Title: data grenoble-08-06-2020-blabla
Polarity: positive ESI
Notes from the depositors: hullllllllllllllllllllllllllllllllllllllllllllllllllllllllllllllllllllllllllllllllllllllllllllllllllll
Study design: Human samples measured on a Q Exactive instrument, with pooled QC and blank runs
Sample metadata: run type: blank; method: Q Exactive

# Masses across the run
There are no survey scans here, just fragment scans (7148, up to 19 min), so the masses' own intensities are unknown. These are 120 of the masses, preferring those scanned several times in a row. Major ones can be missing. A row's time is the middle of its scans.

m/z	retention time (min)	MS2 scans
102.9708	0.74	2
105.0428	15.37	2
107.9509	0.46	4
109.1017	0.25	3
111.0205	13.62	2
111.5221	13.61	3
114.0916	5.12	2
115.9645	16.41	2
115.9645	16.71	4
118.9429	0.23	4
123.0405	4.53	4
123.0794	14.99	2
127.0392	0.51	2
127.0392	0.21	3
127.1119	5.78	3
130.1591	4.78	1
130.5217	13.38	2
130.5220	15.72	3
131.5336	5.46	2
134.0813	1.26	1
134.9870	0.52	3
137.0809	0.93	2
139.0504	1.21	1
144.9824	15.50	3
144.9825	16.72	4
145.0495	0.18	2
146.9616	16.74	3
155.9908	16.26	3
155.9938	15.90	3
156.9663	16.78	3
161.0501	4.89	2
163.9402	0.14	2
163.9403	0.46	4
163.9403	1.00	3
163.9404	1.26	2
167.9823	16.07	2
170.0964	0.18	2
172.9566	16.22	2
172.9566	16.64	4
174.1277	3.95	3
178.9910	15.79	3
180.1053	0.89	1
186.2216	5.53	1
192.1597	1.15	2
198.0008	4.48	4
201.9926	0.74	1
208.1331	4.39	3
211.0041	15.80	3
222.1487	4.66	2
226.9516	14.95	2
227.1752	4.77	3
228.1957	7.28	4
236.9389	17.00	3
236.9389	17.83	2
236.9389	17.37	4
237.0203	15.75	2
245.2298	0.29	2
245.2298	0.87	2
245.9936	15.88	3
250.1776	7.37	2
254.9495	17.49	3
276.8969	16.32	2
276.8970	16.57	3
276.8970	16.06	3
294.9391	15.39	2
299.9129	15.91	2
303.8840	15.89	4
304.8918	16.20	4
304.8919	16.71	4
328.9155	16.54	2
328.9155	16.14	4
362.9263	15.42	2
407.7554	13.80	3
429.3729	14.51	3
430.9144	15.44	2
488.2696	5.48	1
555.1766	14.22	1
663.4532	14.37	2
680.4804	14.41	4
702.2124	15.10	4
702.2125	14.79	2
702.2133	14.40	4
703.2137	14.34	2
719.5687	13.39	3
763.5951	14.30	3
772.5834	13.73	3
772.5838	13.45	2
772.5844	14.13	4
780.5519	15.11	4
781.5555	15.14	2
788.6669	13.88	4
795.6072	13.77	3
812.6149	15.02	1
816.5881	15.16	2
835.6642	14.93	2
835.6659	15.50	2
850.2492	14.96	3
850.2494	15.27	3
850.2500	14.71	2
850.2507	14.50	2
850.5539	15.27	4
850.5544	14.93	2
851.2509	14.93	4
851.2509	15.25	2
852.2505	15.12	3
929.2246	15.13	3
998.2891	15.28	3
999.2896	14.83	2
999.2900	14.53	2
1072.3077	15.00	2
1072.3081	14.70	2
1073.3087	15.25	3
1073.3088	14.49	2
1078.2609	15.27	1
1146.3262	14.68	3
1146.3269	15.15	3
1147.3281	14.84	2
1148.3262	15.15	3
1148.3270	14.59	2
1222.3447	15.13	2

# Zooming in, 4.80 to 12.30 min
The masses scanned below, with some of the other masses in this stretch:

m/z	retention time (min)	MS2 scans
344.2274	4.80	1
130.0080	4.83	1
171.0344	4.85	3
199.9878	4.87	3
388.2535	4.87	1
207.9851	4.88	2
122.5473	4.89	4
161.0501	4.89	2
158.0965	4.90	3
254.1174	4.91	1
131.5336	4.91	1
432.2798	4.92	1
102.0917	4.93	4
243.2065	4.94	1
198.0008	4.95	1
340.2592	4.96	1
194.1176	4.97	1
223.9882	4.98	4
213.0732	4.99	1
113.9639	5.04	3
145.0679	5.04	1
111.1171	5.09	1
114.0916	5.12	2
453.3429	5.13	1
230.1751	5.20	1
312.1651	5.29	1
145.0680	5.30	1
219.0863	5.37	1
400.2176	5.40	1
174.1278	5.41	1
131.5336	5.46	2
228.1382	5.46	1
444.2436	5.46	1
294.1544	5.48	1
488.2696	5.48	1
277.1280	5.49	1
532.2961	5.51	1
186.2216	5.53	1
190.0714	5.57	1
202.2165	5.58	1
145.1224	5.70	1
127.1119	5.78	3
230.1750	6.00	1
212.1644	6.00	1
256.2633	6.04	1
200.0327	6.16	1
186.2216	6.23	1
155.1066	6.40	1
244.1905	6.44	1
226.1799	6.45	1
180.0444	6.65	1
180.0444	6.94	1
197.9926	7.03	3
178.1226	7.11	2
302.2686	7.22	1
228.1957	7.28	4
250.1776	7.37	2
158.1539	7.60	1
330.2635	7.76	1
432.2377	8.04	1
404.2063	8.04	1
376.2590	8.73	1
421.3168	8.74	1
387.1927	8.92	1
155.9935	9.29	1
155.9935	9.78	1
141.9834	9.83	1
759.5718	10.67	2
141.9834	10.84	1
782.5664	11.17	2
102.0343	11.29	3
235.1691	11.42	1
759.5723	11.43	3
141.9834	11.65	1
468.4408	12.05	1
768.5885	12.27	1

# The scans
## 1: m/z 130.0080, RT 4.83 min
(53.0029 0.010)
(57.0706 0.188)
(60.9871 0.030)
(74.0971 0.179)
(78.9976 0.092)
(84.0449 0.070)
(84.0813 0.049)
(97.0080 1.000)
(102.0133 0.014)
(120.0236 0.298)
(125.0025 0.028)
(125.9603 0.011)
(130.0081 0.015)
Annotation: Formula: undetermined. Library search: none.

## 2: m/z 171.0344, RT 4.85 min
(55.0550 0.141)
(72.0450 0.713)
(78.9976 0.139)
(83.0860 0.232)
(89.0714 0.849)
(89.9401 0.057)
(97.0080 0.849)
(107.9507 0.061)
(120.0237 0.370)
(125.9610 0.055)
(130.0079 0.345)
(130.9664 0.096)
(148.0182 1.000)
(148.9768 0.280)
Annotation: Formula: undetermined. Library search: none.

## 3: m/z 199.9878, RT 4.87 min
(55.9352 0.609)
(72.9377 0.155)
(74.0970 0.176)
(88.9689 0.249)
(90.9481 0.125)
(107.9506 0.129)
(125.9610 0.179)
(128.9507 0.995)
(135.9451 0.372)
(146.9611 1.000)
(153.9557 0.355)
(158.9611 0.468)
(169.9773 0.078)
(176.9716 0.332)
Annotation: Reads as inorganic or metal-containing ion.

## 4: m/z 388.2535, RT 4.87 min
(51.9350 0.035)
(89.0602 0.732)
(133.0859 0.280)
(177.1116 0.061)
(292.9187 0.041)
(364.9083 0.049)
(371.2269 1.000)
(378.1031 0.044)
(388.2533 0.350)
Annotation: Ion formula C16H38NO9+; adduct and structure open. Class: Organooxygen compounds.
Peak formulas, by exact mass:
  89.0602 C4H9O2+
  133.0859 C6H13O3+
  388.2533 C16H38NO9+ (precursor)

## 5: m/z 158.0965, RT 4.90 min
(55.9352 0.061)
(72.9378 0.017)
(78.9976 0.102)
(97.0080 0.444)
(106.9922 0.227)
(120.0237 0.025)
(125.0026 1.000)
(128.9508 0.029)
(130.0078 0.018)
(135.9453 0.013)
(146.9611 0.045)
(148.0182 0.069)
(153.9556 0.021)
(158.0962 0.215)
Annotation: Best ion formula, uncertain: C11H12N+. May be an in-source fragment. Some main peaks are unassigned, so the spectrum may be mixed.

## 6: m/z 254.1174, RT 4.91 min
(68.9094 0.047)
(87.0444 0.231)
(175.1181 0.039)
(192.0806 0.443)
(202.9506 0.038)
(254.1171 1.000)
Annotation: Ion C16H16NO2+, likely [M+H]+ of C16H15NO2; structure open.
Peak formulas, by exact mass:
  87.0444 C4H7O2+ (loss of C12H9N)
  192.0806 C14H10N+ (loss of C2H6O2)
  254.1171 C16H16NO2+ (precursor)
Candidates for C16H15NO2 [M+H]+, with the chance of each:
  12% Carbazole butanoic acid, O=C(O)CCCn1c2ccccc2c2ccccc21
  9% 5-methyl-3,4-diphenyl-4H-1,2-oxazol-5-ol, CC1(O)ON=C(c2ccccc2)C1c1ccccc1
  5% 1-(2-methyl-1,3-dioxolan-2-yl)-9H-carbazole, CC1(c2cccc3c2[nH]c2ccccc23)OCCO1
  74% not listed

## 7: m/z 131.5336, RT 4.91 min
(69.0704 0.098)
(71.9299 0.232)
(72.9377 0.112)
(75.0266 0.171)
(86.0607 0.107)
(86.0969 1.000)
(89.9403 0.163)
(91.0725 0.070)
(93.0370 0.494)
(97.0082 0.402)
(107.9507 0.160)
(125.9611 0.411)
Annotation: Formula: undetermined. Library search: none.

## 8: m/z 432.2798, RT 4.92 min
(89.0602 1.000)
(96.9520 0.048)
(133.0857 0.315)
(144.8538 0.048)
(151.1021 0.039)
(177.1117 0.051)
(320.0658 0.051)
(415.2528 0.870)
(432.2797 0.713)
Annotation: [M+NH4]+ of C18H38O10; best candidate, uncertain: Nonaethylene glycol, OCCOCCOCCOCCOCCOCCOCCOCCOCCO. A better scan would help confirm this.
Peak formulas, by exact mass:
  89.0602 C4H9O2+
  133.0857 C6H13O3+
  432.2797 C18H42NO10+ (precursor)
Candidates for C18H38O10 [M+NH4]+, with the chance of each:
  63% Nonaethylene glycol, OCCOCCOCCOCCOCCOCCOCCOCCOCCO
  37% not listed

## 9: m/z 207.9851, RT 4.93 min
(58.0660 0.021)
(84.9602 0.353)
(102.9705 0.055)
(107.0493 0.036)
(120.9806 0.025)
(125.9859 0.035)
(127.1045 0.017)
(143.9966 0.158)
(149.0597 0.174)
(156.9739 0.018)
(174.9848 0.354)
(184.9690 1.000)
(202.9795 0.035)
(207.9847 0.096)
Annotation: Reads as inorganic or metal-containing ion.

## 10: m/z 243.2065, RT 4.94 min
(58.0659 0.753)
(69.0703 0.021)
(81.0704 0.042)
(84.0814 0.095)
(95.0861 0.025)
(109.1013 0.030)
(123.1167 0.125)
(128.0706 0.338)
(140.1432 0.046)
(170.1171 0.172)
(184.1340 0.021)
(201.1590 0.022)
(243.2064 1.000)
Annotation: Best ion formula, uncertain: C13H27N2O2+.
Peak formulas, by exact mass:
  58.0659 C3H8N+ (loss of C10H19NO2)
  81.0704 C6H9+ (loss of C7H18N2O2)
  84.0814 C5H10N+ (loss of C8H17NO2)
  109.1013 C8H13+ (loss of C5H14N2O2)
  123.1167 C9H15+ (loss of C4H12N2O2)
  128.0706 C6H10NO2+ (loss of C7H17N)
  140.1432 C9H18N+ (loss of C4H9NO2)
  243.2064 C13H27N2O2+ (precursor)
Candidates for C13H26N2O2 [M+H]+, with the chance of each:
  25% propan-2-yl N-(2,2,6,6-tetramethylpiperidin-4-yl)carbamate, CC(C)OC(=O)NC1CC(C)(C)NC(C)(C)C1
  3% CCCOC(=O)NC1CC(C)(C)NC(C)(C)C1 (in silico)
  72% not listed

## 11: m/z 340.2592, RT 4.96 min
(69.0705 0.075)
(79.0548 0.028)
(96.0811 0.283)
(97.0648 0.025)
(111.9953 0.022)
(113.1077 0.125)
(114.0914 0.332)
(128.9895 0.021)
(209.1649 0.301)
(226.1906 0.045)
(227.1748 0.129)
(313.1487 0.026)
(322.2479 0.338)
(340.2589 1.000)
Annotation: Ion formula C18H34N3O3+; adduct and structure open. Class: Lactams.
Peak formulas, by exact mass:
  69.0705 C5H9+
  79.0548 C6H7+
  96.0811 C6H10N+
  97.0648 C6H9O+
  113.1077 C6H13N2+
  114.0914 C6H12NO+
  209.1649 C12H21N2O+ (loss of C6H13NO2)
  340.2589 C18H34N3O3+ (precursor)

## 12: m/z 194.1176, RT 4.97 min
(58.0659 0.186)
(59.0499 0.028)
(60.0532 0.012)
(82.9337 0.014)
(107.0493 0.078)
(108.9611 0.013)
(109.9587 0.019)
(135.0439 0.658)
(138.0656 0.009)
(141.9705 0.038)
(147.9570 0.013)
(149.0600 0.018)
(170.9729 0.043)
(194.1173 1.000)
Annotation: [M]+ of C11H16NO2; best candidate, uncertain: (4-carboxyphenyl)methyl-trimethylazanium, C[N+](C)(C)Cc1ccc(C(=O)O)cc1.
Peak formulas, by exact mass:
  58.0659 C3H8N+ (loss of C8H8O2)
  59.0499 C3H7O+ (loss of C8H9NO)
  107.0493 C7H7O+ (loss of C4H9NO)
  135.0439 C8H7O2+ (loss of C3H9N)
  194.1173 C11H16NO2+ (precursor)
Candidates for C11H16NO2 [M]+, with the chance of each:
  56% (4-carboxyphenyl)methyl-trimethylazanium, C[N+](C)(C)Cc1ccc(C(=O)O)cc1
  6% (3-carboxyphenyl)methyl-trimethylazanium, C[N+](C)(C)Cc1cccc(C(=O)O)c1
  38% not listed

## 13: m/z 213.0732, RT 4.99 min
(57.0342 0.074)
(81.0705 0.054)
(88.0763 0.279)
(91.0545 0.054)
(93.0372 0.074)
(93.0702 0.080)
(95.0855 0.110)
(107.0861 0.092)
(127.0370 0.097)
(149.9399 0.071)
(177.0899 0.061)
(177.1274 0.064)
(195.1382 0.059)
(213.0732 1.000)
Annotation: Best ion formula, uncertain: C8H14NaO5+. This ion alone may not settle the call.

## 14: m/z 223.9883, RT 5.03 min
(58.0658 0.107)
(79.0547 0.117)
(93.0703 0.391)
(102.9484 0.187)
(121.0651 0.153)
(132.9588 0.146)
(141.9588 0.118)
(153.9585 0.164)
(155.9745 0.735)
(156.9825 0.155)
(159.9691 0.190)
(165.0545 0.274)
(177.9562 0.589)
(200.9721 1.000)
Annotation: Reads as inorganic or metal-containing ion.

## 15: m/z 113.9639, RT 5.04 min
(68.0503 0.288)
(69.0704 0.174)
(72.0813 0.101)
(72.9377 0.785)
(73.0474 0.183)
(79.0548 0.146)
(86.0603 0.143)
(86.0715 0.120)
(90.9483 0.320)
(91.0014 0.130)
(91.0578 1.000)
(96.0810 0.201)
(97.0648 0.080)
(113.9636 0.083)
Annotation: Probably not a sample metabolite as such: iron adduct ion, FeC2H4NO+.

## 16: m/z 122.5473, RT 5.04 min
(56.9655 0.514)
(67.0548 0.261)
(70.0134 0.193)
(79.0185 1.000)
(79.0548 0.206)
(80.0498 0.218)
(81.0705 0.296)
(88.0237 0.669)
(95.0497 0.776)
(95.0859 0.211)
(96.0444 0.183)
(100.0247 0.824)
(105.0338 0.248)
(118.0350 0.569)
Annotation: Formula: undetermined. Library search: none.

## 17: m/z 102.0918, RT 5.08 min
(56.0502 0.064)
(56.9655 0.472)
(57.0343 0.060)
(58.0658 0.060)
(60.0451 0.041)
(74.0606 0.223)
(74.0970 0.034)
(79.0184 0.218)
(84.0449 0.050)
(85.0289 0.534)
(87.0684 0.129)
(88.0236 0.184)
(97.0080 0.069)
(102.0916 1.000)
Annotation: Best ion formula, uncertain: C5H12NO+.

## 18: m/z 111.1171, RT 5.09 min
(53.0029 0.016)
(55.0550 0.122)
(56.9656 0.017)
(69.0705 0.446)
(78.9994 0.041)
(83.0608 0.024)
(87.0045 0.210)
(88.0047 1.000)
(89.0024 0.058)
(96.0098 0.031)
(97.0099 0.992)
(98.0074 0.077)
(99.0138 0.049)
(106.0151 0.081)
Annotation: Ion formula C8H15+; adduct and structure open. Some main peaks are unassigned, so the spectrum may be mixed.

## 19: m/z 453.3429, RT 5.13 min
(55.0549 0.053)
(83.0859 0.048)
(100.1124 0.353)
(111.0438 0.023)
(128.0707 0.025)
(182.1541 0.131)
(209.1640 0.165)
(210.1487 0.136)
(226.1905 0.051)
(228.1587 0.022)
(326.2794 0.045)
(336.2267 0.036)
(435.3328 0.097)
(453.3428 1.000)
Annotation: Ion formula C24H45N4O4+; adduct and structure open. Class: Lactams.
Peak formulas, by exact mass:
  55.0549 C4H7+
  83.0859 C6H11+
  100.1124 C6H14N+
  111.0438 C6H7O2+
  128.0707 C6H10NO2+
  182.1541 C11H20NO+
  210.1487 C12H20NO2+
  435.3328 C24H43N4O3+ (loss of H2O)
  453.3428 C24H45N4O4+ (precursor)

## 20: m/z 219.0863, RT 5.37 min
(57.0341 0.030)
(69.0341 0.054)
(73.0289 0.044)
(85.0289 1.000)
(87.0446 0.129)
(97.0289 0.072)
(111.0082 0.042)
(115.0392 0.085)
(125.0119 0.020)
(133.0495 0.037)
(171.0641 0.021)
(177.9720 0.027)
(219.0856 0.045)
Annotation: Ion formula C9H15O6+; adduct and structure open.
Peak formulas, by exact mass:
  69.0341 C4H5O+ (loss of C5H10O5)
  73.0289 C3H5O2+ (loss of C6H10O4)
  85.0289 C4H5O2+ (loss of C5H10O4)
  87.0446 C4H7O2+ (loss of C5H8O4)
  97.0289 C5H5O2+ (loss of C4H10O4)
  111.0082 C5H3O3+
  115.0392 C5H7O3+ (loss of C4H8O3)
  219.0856 C9H15O6+ (precursor)

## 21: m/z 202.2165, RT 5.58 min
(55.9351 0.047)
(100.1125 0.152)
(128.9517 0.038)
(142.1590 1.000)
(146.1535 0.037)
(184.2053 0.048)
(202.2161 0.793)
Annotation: Ion C12H28NO+, likely [M+H]+ of C12H27NO; structure open. Class: Organonitrogen compounds.
Peak formulas, by exact mass:
  100.1125 C6H14N+ (loss of C6H14O)
  142.1590 C9H20N+ (loss of C3H8O)
  202.2161 C12H28NO+ (precursor)
Candidates for C12H27NO [M+H]+, with the chance of each:
  11% 4-(dibutylamino)butan-2-ol, CCCCN(CCCC)CCC(C)O (in silico)
  89% not listed

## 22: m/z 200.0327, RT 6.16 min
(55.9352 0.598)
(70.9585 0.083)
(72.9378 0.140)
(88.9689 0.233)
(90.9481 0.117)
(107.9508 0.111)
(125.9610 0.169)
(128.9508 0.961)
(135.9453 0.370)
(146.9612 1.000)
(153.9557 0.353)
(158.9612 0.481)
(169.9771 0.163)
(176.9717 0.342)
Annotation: Reads as inorganic or metal-containing ion.

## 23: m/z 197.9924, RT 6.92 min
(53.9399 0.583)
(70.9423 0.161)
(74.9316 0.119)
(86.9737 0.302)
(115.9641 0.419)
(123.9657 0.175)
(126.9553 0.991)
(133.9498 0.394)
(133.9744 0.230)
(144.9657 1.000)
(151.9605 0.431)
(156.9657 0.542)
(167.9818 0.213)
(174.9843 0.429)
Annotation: Reads as inorganic or metal-containing ion.

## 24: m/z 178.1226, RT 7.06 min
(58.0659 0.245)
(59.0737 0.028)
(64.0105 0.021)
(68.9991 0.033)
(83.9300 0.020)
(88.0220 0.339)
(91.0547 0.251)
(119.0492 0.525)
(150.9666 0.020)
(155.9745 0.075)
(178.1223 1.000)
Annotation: [M]+ of C11H16NO; best candidate, uncertain: trimethyl(phenacyl)azanium, C[N+](C)(C)CC(=O)c1ccccc1.
Peak formulas, by exact mass:
  58.0659 C3H8N+ (loss of C8H8O)
  91.0547 C7H7+ (loss of C4H9NO)
  119.0492 C8H7O+ (loss of C3H9N)
  178.1223 C11H16NO+ (precursor)
Candidates for C11H16NO [M]+, with the chance of each:
  50% trimethyl(phenacyl)azanium, C[N+](C)(C)CC(=O)c1ccccc1
  50% not listed

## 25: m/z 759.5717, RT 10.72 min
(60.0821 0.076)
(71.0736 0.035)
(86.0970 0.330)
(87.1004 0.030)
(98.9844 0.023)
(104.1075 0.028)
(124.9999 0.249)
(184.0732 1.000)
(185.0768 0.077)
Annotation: [M+H]+ of PC 34:2, C42H80NO8P. What was isolated is the M+1 isotope of that ion.

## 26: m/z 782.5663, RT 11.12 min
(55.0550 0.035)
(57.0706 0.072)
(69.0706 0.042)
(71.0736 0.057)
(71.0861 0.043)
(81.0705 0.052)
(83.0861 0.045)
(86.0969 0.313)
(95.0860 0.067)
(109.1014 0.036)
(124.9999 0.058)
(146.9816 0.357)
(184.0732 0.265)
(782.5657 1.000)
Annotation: Ion C42H82NNaO8P+, likely [M+Na]+ of C42H82NO8P; structure open. Class: Glycerophospholipids.
Peak formulas, by exact mass:
  55.0550 C4H7+
  57.0706 C4H9+
  69.0706 C5H9+
  71.0861 C5H11+
  81.0705 C6H9+
  83.0861 C6H11+
  86.0969 C5H12N+
  95.0860 C7H11+
  109.1014 C8H13+
  146.9816 C2H5NaO4P+
  782.5657 C42H82NNaO8P+ (precursor)

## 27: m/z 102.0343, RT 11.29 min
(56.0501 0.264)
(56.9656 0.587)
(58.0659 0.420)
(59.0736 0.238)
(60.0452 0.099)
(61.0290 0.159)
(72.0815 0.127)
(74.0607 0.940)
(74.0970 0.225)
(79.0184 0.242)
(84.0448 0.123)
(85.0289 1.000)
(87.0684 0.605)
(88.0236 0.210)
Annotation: Formula: undetermined. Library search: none.

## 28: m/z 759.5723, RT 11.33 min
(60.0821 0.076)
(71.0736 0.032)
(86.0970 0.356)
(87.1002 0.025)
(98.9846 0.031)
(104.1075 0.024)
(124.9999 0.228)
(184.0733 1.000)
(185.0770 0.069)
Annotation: [M+H]+ of PC 34:2, C42H80NO8P. What was isolated is the M+1 isotope of that ion.

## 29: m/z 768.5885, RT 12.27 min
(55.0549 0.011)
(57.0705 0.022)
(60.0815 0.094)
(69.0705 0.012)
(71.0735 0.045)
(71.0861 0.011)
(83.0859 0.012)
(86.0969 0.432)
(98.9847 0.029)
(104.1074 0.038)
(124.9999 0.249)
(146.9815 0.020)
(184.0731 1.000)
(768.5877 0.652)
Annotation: Formula: undetermined. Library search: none.

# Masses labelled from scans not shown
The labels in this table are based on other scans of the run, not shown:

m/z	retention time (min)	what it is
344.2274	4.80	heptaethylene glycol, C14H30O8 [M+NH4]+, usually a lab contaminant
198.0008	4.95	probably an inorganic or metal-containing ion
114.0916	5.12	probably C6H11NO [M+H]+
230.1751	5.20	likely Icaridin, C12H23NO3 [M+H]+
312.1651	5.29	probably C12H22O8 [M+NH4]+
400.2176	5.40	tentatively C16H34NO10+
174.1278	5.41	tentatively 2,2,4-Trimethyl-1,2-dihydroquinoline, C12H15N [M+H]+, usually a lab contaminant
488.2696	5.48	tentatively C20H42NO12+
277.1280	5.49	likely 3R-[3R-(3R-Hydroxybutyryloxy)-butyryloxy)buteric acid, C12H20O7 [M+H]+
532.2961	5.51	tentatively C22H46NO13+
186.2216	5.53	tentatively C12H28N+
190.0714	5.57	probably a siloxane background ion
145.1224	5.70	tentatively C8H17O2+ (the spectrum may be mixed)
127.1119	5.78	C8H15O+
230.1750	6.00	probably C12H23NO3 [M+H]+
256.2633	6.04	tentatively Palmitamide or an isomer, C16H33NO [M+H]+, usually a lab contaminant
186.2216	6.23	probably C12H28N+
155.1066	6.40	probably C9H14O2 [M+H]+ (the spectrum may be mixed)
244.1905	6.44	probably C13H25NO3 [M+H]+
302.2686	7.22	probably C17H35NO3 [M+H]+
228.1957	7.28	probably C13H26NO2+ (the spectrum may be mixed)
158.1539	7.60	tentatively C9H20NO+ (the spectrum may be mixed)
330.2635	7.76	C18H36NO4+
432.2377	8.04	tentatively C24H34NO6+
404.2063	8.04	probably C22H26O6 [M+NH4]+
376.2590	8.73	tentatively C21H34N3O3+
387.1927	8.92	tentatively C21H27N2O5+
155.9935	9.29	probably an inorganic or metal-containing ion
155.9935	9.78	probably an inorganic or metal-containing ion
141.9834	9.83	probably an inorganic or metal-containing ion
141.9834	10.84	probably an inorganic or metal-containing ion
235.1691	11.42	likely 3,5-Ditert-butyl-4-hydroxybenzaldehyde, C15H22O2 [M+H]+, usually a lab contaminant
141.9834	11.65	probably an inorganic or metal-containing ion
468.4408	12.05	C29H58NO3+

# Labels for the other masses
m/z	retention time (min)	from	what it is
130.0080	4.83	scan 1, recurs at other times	unassigned (perhaps background, or a peak's tail)
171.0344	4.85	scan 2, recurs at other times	unassigned (perhaps background, or a peak's tail)
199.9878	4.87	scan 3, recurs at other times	probably an inorganic or metal-containing ion (perhaps background, or a peak's tail)
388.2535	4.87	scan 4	C16H38NO9+, in a PEG-type series, so probably a contaminant
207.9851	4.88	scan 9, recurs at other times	probably an inorganic or metal-containing ion (perhaps background, or a peak's tail)
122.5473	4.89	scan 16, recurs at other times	unassigned (perhaps background, or a peak's tail)
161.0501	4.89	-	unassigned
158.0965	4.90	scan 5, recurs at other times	tentatively C11H12N+ (the spectrum may be mixed) (perhaps background, or a peak's tail)
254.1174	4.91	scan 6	probably C16H15NO2 [M+H]+
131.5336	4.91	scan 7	unassigned
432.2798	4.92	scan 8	tentatively Nonaethylene glycol, C18H38O10 [M+NH4]+, usually a lab contaminant
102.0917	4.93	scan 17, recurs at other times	tentatively C5H12NO+ (perhaps background, or a peak's tail)
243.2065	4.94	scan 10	tentatively C13H27N2O2+
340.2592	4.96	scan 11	C18H34N3O3+
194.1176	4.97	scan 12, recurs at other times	tentatively (4-carboxyphenyl)methyl-trimethylazanium, C11H16NO2 [M]+, usually a lab contaminant (perhaps background, or a peak's tail)
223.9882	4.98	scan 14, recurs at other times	probably an inorganic or metal-containing ion (perhaps background, or a peak's tail)
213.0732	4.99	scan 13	tentatively C8H14NaO5+
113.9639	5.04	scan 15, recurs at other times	probably an iron adduct ion (perhaps background, or a peak's tail)
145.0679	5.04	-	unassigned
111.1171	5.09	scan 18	probably C8H15+ (the spectrum may be mixed)
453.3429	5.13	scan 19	C24H45N4O4+
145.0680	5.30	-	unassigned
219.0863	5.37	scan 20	C9H15O6+
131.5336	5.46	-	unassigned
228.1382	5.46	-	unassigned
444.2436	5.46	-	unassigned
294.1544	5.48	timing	probably [M+NH4]+ of the molecule that gives 277.1280 (C12H20O7)
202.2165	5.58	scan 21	probably C12H27NO [M+H]+
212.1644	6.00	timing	probably [M+H-H2O]+ of the molecule that gives 230.1750 (C12H23NO3)
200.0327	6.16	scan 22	probably an inorganic or metal-containing ion
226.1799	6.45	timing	probably [M+H-H2O]+ of the molecule that gives 244.1905 (C13H25NO3)
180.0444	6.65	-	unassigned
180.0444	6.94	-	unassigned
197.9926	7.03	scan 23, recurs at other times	probably an inorganic or metal-containing ion (perhaps background, or a peak's tail)
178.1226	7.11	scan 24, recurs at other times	tentatively trimethyl(phenacyl)azanium, C11H16NO [M]+ (perhaps background, or a peak's tail)
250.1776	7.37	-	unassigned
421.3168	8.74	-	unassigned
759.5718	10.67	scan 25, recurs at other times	perhaps an isotope peak of C42H81NO8P+ (perhaps background, or a peak's tail)
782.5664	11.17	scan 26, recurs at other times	probably C42H82NO8P [M+Na]+ (perhaps background, or a peak's tail)
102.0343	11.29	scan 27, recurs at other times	unassigned (perhaps background, or a peak's tail)
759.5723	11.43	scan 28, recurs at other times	perhaps an isotope peak of C42H81NO8P+ (perhaps background, or a peak's tail)
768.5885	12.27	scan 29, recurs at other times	unassigned (perhaps background, or a peak's tail)

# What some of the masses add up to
- At 5.49 min, 2 masses probably come from one molecule, likely 3R-[3R-(3R-Hydroxybutyryloxy)-butyryloxy)buteric acid (C12H20O7): 277.1280 [M+H]+ and 294.1544 [M+NH4]+.
- At 6.00 min, 2 masses probably come from one molecule, C12H23NO3: 230.1750 [M+H]+ and 212.1644 [M+H-H2O]+.
- At 6.44 min, 2 masses probably come from one molecule, C13H25NO3: 244.1905 [M+H]+ and 226.1799 [M+H-H2O]+.